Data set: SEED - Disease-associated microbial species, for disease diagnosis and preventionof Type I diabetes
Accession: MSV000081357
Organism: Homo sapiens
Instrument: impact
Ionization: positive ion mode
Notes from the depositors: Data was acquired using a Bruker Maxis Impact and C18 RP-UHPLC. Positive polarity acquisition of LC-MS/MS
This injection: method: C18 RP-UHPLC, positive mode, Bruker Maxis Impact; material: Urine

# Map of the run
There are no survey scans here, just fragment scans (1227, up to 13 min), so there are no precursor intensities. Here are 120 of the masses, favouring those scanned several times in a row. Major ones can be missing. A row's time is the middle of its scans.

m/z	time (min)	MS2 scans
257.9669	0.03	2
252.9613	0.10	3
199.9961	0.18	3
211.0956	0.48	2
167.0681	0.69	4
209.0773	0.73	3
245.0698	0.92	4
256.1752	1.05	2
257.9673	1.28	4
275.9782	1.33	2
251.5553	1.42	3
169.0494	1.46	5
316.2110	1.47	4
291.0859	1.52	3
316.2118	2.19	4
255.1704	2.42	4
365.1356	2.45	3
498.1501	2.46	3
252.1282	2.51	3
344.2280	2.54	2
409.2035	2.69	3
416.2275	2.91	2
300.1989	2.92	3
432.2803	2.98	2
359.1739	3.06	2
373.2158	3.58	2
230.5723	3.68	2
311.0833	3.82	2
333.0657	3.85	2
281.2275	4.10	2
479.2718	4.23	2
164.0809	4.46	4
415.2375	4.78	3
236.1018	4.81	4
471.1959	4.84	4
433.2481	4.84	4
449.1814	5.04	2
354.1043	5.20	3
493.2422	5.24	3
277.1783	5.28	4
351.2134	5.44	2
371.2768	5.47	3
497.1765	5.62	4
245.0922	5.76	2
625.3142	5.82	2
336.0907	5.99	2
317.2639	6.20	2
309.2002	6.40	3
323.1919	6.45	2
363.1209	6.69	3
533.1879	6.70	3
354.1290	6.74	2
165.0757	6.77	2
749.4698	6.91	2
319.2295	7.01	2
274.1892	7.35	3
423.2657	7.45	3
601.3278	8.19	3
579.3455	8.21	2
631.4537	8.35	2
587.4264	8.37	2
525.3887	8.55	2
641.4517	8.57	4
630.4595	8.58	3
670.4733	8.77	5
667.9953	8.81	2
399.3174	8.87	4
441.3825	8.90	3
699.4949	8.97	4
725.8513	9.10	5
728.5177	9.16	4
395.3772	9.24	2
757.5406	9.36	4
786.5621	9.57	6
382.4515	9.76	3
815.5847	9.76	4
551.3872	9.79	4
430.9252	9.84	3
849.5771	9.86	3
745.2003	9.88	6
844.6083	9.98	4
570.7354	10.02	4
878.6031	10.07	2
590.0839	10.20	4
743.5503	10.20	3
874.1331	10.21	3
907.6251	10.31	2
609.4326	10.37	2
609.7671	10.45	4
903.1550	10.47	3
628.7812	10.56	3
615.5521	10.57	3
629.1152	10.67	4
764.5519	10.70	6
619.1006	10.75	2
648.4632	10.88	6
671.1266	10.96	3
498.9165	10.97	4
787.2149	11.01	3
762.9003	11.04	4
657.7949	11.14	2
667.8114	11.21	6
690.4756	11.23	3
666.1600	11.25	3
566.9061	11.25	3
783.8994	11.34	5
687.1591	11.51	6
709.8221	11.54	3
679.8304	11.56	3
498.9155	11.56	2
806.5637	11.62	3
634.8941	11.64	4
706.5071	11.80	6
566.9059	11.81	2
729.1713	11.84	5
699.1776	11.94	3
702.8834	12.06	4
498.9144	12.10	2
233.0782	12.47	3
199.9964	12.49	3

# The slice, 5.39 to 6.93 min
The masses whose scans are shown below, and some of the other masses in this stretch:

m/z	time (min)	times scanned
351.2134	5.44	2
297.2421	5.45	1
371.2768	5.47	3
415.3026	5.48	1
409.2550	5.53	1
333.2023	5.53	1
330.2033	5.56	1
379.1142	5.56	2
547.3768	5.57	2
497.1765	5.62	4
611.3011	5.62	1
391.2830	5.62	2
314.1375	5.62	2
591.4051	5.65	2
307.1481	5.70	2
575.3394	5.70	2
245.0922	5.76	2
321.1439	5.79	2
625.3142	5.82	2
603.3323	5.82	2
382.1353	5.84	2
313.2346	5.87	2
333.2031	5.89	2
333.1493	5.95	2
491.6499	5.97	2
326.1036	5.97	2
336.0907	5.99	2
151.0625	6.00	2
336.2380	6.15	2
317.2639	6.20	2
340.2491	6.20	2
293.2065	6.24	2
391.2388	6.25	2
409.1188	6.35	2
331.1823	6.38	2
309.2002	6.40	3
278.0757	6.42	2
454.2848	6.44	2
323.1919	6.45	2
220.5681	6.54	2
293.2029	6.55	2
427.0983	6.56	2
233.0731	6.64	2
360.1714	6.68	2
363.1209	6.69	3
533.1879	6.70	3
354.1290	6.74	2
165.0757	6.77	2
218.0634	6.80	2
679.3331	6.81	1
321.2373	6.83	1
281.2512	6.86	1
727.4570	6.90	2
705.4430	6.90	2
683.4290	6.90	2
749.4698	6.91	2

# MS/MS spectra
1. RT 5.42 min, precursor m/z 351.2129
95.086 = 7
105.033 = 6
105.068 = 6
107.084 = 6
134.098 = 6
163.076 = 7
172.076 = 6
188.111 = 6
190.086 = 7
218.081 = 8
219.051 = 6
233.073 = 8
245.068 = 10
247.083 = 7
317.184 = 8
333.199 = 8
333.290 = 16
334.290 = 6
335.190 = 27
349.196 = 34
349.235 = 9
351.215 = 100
Ion formula probably C20H31O5+. A better scan would help confirm this.

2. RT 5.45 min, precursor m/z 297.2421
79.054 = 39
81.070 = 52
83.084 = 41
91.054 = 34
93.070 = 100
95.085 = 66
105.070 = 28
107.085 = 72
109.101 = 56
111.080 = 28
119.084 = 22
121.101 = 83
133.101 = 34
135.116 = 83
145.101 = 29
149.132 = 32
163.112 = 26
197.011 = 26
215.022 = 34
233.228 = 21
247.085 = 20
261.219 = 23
Ion formula probably C18H33O3+. A better scan would help confirm this. Confidence 0.88.
Annotated peaks:
- 261.219: C18H29O+ (2 H2O lost)
- 233.228: C17H29+ (CH2O2 + H2O lost)
- 163.112: C11H15O+
- 149.132: C11H17+ (C7H16O3 lost)
- 145.101: C11H13+
- 135.116: C10H15+ (C8H18O3 lost)
- 133.101: C10H13+
- 121.101: C9H13+ (C9H20O3 lost)
- 119.084: C9H11+
- 111.080: C7H11O+ (C11H22O2 lost)
- 109.101: C8H13+ (C10H20O3 lost)
- 107.085: C8H11+ (C10H22O3 lost)
- 105.070: C8H9+
- 95.085: C7H11+
- 93.070: C7H9+
- 91.054: C7H7+
- 83.084: C6H11+
- 81.070: C6H9+
- 79.054: C6H7+

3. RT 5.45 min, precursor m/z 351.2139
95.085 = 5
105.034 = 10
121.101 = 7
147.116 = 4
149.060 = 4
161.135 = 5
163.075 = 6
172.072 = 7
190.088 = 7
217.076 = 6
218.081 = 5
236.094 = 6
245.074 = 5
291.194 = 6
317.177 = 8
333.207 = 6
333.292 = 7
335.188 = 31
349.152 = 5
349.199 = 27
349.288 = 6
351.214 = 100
Ion formula probably C20H31O5+. A better scan would help confirm this. Confidence 0.78.
Annotated peaks:
- 351.214: precursor
- 335.188: C19H27O5+ (CH4 lost)
- 333.207: C20H29O4+ (H2O lost)
- 317.177: C19H25O4+
- 291.194: C18H27O3+ (C2H4O2 lost)
- 163.075: C10H11O2+ (C10H20O3 lost)
- 149.060: C9H9O2+
- 147.116: C11H15+
- 121.101: C9H13+
- 105.034: C7H5O+
- 95.085: C7H11+

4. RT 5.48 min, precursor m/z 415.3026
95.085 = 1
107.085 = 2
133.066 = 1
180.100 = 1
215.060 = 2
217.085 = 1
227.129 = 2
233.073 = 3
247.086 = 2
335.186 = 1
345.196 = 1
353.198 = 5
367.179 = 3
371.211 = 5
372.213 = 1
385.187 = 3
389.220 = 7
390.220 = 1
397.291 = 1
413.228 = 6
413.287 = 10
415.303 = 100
Losses from the precursor: H2O to 397.291.

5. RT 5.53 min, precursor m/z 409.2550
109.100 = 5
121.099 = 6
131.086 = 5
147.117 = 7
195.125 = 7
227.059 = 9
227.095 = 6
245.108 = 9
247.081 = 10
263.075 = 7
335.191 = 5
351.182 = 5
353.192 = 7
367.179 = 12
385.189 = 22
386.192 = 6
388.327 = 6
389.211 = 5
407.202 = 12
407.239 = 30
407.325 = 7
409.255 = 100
Losses from the precursor: C4H8 to 353.192.

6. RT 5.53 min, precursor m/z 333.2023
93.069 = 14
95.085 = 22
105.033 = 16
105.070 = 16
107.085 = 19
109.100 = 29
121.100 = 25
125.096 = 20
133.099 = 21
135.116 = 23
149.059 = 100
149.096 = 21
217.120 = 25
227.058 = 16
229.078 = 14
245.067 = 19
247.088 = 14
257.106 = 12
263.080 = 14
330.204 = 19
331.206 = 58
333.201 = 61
Not annotated.

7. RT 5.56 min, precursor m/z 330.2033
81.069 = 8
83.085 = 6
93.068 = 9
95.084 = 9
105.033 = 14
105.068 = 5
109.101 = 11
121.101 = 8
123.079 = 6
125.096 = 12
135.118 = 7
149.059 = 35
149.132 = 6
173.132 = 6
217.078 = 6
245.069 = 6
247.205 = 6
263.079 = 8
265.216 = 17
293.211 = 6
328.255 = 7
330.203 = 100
Ion formula probably C20H28NO3+. A better scan would help confirm this. Confidence 0.86.
Annotated peaks:
- 247.205: C17H27O+ (C3HNO2 lost)
- 173.132: C13H17+ (C7H11NO3 lost)
- 149.132: C11H17+ (C9H11NO3 lost)
- 149.059: C9H9O2+ (C11H19NO lost)
- 135.118: C10H15+ (C10H13NO3 lost)
- 125.096: C8H13O+
- 123.079: C8H11O+
- 121.101: C9H13+
- 109.101: C8H13+
- 105.068: C8H9+
- 105.033: C7H5O+
- 95.084: C7H11+
- 83.085: C6H11+
- 81.069: C6H9+

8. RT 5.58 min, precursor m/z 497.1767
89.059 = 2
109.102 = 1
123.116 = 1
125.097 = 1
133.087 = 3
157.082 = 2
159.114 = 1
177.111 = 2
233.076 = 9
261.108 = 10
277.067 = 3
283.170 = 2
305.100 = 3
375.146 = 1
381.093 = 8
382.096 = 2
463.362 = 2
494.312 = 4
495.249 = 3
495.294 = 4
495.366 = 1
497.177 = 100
C25H30NaO9+; most likely C25H30O9 as [M+Na]+. No structure assigned. Confidence 0.86. Likely class: Benzene and substituted derivatives. A better scan would help confirm this.
Annotated peaks:
- 497.177: precursor
- 381.093: C19H18NaO7+ (C6H12O2 lost)
- 277.067: C12H14NaO6+
- 261.108: C13H18NaO4+
- 233.076: C11H14NaO4+
- 177.111: C8H17O4+
- 157.082: C6H14NaO3+
- 133.087: C6H13O3+
- 125.097: C8H13O+
- 109.102: C8H13+
- 89.059: C4H9O2+

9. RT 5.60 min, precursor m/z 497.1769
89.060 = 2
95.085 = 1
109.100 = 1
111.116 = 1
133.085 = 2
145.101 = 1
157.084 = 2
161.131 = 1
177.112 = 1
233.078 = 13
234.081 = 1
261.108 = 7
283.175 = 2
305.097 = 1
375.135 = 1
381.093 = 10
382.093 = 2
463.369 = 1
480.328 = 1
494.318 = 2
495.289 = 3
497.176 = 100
C25H30NaO9+; most likely C25H30O9 as [M+Na]+. No structure assigned. Confidence 0.86. Likely class: Benzene and substituted derivatives. A better scan would help confirm this.
Annotated peaks:
- 497.176: precursor
- 381.093: C19H18NaO7+ (C6H12O2 lost)
- 305.097: C14H18NaO6+ (C11H12O3 lost)
- 261.108: C13H18NaO4+
- 233.078: C11H14NaO4+
- 177.112: C8H17O4+
- 157.084: C6H14NaO3+
- 145.101: C11H13+
- 133.085: C6H13O3+
- 111.116: C8H15+
- 89.060: C4H9O2+

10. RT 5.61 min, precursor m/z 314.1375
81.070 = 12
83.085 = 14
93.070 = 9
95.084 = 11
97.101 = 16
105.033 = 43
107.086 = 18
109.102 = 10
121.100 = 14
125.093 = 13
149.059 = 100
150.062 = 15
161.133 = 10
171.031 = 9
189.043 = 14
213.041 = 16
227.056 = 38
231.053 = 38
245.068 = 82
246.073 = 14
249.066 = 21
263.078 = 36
By mass alone: 97.101 C7H13+, 83.085 C6H11+.

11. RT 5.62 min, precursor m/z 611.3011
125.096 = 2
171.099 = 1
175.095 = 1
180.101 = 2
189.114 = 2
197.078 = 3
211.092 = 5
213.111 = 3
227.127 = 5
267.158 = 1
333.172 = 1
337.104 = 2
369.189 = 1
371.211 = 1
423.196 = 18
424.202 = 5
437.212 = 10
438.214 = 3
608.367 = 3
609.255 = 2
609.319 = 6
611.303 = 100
Ion formula probably C29H48NaO12+.
Annotated peaks:
- 611.303: precursor
- 437.212: C21H34NaO8+ (C8H14O4 lost)
- 423.196: C20H32NaO8+ (C9H16O4 lost)
- 371.211: C19H31O7+
- 333.172: C19H25O5+
- 211.092: C9H16NaO4+
- 197.078: C8H14NaO4+
- 189.114: C9H17O4+
- 175.095: C8H15O4+
- 171.099: C7H16NaO3+
- 125.096: C8H13O+

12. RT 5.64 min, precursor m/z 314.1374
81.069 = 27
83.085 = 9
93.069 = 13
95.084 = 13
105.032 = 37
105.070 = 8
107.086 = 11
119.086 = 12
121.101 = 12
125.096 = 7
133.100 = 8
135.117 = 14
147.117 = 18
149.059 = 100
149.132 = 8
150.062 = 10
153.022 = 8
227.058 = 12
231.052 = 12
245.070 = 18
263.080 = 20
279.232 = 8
Formula candidates: C18H20NO4+ 0.53. If right, neutral C18H19NO4, [M+H]+. Assuming C18H20NO4+: fragment formulas: 149.059 C9H9O2+, 147.117 C11H15+, 135.117 C10H15+, 133.100 C10H13+, 125.096 C8H13O+, 121.101 C9H13+, 119.086 C9H11+, 107.086 C8H11+, 105.070 C8H9+, 105.032 C7H5O+, 93.069 C7H9+, 83.085 C6H11+, 81.069 C6H9+.

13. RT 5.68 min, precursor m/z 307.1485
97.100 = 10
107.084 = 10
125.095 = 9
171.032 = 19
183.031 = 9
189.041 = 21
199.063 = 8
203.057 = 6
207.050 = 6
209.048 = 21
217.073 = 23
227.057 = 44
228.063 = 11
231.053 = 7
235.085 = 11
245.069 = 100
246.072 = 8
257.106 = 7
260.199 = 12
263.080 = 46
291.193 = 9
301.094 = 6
Reads as calcium adduct ion (CaC12H29NO3S+). Confidence 0.56.

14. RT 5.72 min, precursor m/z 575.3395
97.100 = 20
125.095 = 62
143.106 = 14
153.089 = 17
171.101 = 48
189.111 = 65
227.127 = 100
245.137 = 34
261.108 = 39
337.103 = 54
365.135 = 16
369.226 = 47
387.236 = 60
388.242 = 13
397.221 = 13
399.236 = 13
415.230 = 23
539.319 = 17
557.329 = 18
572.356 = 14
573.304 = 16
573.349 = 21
Ion formula probably C29H51O11+.
Annotated peaks:
- 557.329: C29H49O10+ (H2O lost)
- 539.319: C29H47O9+ (2 H2O lost)
- 415.230: C21H35O8+ (C8H16O3 lost)
- 399.236: C21H35O7+ (C8H16O4 lost)
- 397.221: C21H33O7+ (C8H18O4 lost)
- 387.236: C20H35O7+ (C9H16O4 lost)
- 369.226: C20H33O6+
- 245.137: C12H21O5+
- 227.127: C12H19O4+
- 189.111: C9H17O4+
- 171.101: C9H15O3+
- 153.089: C9H13O2+
- 143.106: C8H15O2+
- 125.095: C8H13O+
- 97.100: C7H13+

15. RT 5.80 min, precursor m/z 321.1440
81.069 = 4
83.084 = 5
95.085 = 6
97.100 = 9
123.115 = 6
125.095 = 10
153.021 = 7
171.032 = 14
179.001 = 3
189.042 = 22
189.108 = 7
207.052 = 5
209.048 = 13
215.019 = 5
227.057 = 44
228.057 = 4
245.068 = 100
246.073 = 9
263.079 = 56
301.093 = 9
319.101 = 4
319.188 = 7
Ion formula probably C12H27NaO6P+. This spectrum alone may not be enough to confirm it. Much of the strong signal is not assigned to this ion.

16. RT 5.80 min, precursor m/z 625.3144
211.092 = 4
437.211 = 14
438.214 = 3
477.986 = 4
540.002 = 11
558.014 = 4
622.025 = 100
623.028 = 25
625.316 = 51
Ion formula probably C30H50NaO12+. A better scan would help confirm this. Much of the strong signal is not assigned to this ion.

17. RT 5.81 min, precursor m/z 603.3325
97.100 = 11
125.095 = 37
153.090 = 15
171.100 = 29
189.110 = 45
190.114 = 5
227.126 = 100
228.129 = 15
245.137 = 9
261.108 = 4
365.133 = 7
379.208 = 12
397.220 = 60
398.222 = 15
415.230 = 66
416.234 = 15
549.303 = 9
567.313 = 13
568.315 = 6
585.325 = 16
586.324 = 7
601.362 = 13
Ion formula probably C30H51O12+.
Annotated peaks:
- 585.325: C30H49O11+ (H2O lost)
- 567.313: C30H47O10+ (2 H2O lost)
- 549.303: C30H45O9+ (3 H2O lost)
- 415.230: C21H35O8+ (C9H16O4 lost)
- 397.220: C21H33O7+
- 379.208: C21H31O6+
- 245.137: C12H21O5+
- 227.126: C12H19O4+
- 189.110: C9H17O4+
- 153.090: C9H13O2+
- 125.095: C8H13O+
- 97.100: C7H13+

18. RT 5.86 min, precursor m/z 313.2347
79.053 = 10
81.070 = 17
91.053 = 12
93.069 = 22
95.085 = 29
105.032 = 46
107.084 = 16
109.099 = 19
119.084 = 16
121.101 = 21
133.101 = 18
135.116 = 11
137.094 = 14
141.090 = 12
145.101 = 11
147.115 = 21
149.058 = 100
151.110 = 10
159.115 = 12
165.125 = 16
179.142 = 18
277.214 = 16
Ion formula C18H33O4+; adduct and structure open. A better scan would help confirm this. Confidence 0.96.
Annotated peaks:
- 277.214: C18H29O2+ (2 H2O lost)
- 179.142: C12H19O+ (C6H14O3 lost)
- 145.101: C11H13+
- 141.090: C8H13O2+ (C10H20O2 lost)
- 135.116: C10H15+ (C8H18O4 lost)
- 133.101: C10H13+
- 121.101: C9H13+ (C9H20O4 lost)
- 119.084: C9H11+
- 107.084: C8H11+
- 105.032: C7H5O+
- 95.085: C7H11+
- 93.069: C7H9+
- 91.053: C7H7+
- 81.070: C6H9+
- 79.053: C6H7+

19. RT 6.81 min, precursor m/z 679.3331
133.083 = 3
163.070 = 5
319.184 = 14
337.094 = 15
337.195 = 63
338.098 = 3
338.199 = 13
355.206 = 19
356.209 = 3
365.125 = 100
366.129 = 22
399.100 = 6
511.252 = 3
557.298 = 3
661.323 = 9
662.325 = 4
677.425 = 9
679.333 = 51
Formula candidates: C36H47N4O9+ 0.09.

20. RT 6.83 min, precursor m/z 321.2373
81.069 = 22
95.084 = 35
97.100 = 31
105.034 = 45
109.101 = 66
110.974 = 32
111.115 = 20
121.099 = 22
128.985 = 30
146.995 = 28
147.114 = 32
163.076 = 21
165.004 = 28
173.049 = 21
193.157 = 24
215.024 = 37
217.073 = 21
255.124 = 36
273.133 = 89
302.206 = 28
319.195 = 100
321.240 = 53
By mass alone: 111.115 C8H15+, 97.100 C7H13+.

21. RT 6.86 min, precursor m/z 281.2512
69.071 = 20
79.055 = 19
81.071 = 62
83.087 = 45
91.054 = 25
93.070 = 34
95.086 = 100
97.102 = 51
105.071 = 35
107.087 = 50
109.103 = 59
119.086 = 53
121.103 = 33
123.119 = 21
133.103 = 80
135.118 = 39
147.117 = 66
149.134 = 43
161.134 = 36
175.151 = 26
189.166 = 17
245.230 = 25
Ion formula probably C18H33O2+. Confidence 0.80.
Annotated peaks:
- 149.134: C11H17+ (C7H16O2 lost)
- 147.117: C11H15+
- 135.118: C10H15+ (C8H18O2 lost)
- 123.119: C9H15+ (C9H18O2 lost)
- 121.103: C9H13+ (C9H20O2 lost)
- 119.086: C9H11+
- 109.103: C8H13+ (C10H20O2 lost)
- 107.087: C8H11+ (C10H22O2 lost)
- 105.071: C8H9+
- 97.102: C7H13+ (C11H20O2 lost)
- 95.086: C7H11+ (C11H22O2 lost)
- 93.070: C7H9+ (C11H24O2 lost)
- 91.054: C7H7+
- 83.087: C6H11+ (C12H22O2 lost)
- 81.071: C6H9+
- 79.055: C6H7+
- 69.071: C5H9+

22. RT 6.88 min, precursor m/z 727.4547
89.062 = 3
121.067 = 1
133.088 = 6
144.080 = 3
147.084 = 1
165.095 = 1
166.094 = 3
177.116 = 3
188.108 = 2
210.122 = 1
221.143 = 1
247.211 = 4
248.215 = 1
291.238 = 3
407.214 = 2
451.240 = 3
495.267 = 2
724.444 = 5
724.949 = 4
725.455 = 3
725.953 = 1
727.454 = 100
By mass alone: 89.062 C4H9O2+. Commonly read as 89.062 (polyethylene glycol unit), though other structures fit.

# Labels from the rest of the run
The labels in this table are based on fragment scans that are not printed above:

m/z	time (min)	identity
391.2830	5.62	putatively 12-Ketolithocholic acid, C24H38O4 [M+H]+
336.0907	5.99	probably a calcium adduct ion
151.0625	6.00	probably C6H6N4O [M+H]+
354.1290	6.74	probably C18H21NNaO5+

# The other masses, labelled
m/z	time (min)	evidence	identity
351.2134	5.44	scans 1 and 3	tentatively C20H31O5+
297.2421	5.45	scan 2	tentatively C18H33O3+
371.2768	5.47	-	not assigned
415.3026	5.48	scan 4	not assigned
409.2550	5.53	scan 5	not assigned
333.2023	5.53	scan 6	not assigned
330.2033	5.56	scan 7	tentatively C20H28NO3+
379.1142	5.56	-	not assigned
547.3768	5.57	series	probably a PEG-type polymer or detergent, in a series 44.026 Da apart in neutral mass
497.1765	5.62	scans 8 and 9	probably C25H30O9 [M+Na]+
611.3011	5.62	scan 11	tentatively C29H48NaO12+
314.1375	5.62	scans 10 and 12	not assigned
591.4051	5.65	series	probably a PEG-type polymer or detergent, in a series 44.026 Da apart in neutral mass
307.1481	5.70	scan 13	probably a calcium adduct ion
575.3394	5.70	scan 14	tentatively C29H51O11+
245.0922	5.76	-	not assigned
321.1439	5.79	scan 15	tentatively C12H27NaO6P+ (the spectrum may be mixed)
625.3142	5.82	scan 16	tentatively C30H50NaO12+ (the spectrum may be mixed)
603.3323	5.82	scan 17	tentatively C30H51O12+
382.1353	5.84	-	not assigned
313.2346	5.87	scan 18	probably C18H33O4+
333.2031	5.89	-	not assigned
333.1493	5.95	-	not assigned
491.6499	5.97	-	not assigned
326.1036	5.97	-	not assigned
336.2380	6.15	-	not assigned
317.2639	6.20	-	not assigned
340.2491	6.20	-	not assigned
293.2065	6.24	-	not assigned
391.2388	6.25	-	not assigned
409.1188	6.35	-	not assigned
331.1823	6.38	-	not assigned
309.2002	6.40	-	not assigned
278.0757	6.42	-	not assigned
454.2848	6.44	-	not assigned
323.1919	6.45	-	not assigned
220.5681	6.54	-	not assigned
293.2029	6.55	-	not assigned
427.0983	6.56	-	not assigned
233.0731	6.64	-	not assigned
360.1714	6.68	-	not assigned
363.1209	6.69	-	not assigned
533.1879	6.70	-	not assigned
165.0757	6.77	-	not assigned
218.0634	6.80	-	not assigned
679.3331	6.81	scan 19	not assigned
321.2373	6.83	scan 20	not assigned
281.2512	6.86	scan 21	tentatively C18H33O2+
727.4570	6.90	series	probably a PEG-type polymer or detergent, in a series 44.026 Da apart in neutral mass
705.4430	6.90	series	probably a PEG-type polymer or detergent, in a series 44.026 Da apart in neutral mass
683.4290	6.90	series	probably a PEG-type polymer or detergent, in a series 44.026 Da apart in neutral mass
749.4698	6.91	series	probably a PEG-type polymer or detergent, in a series 44.026 Da apart in neutral mass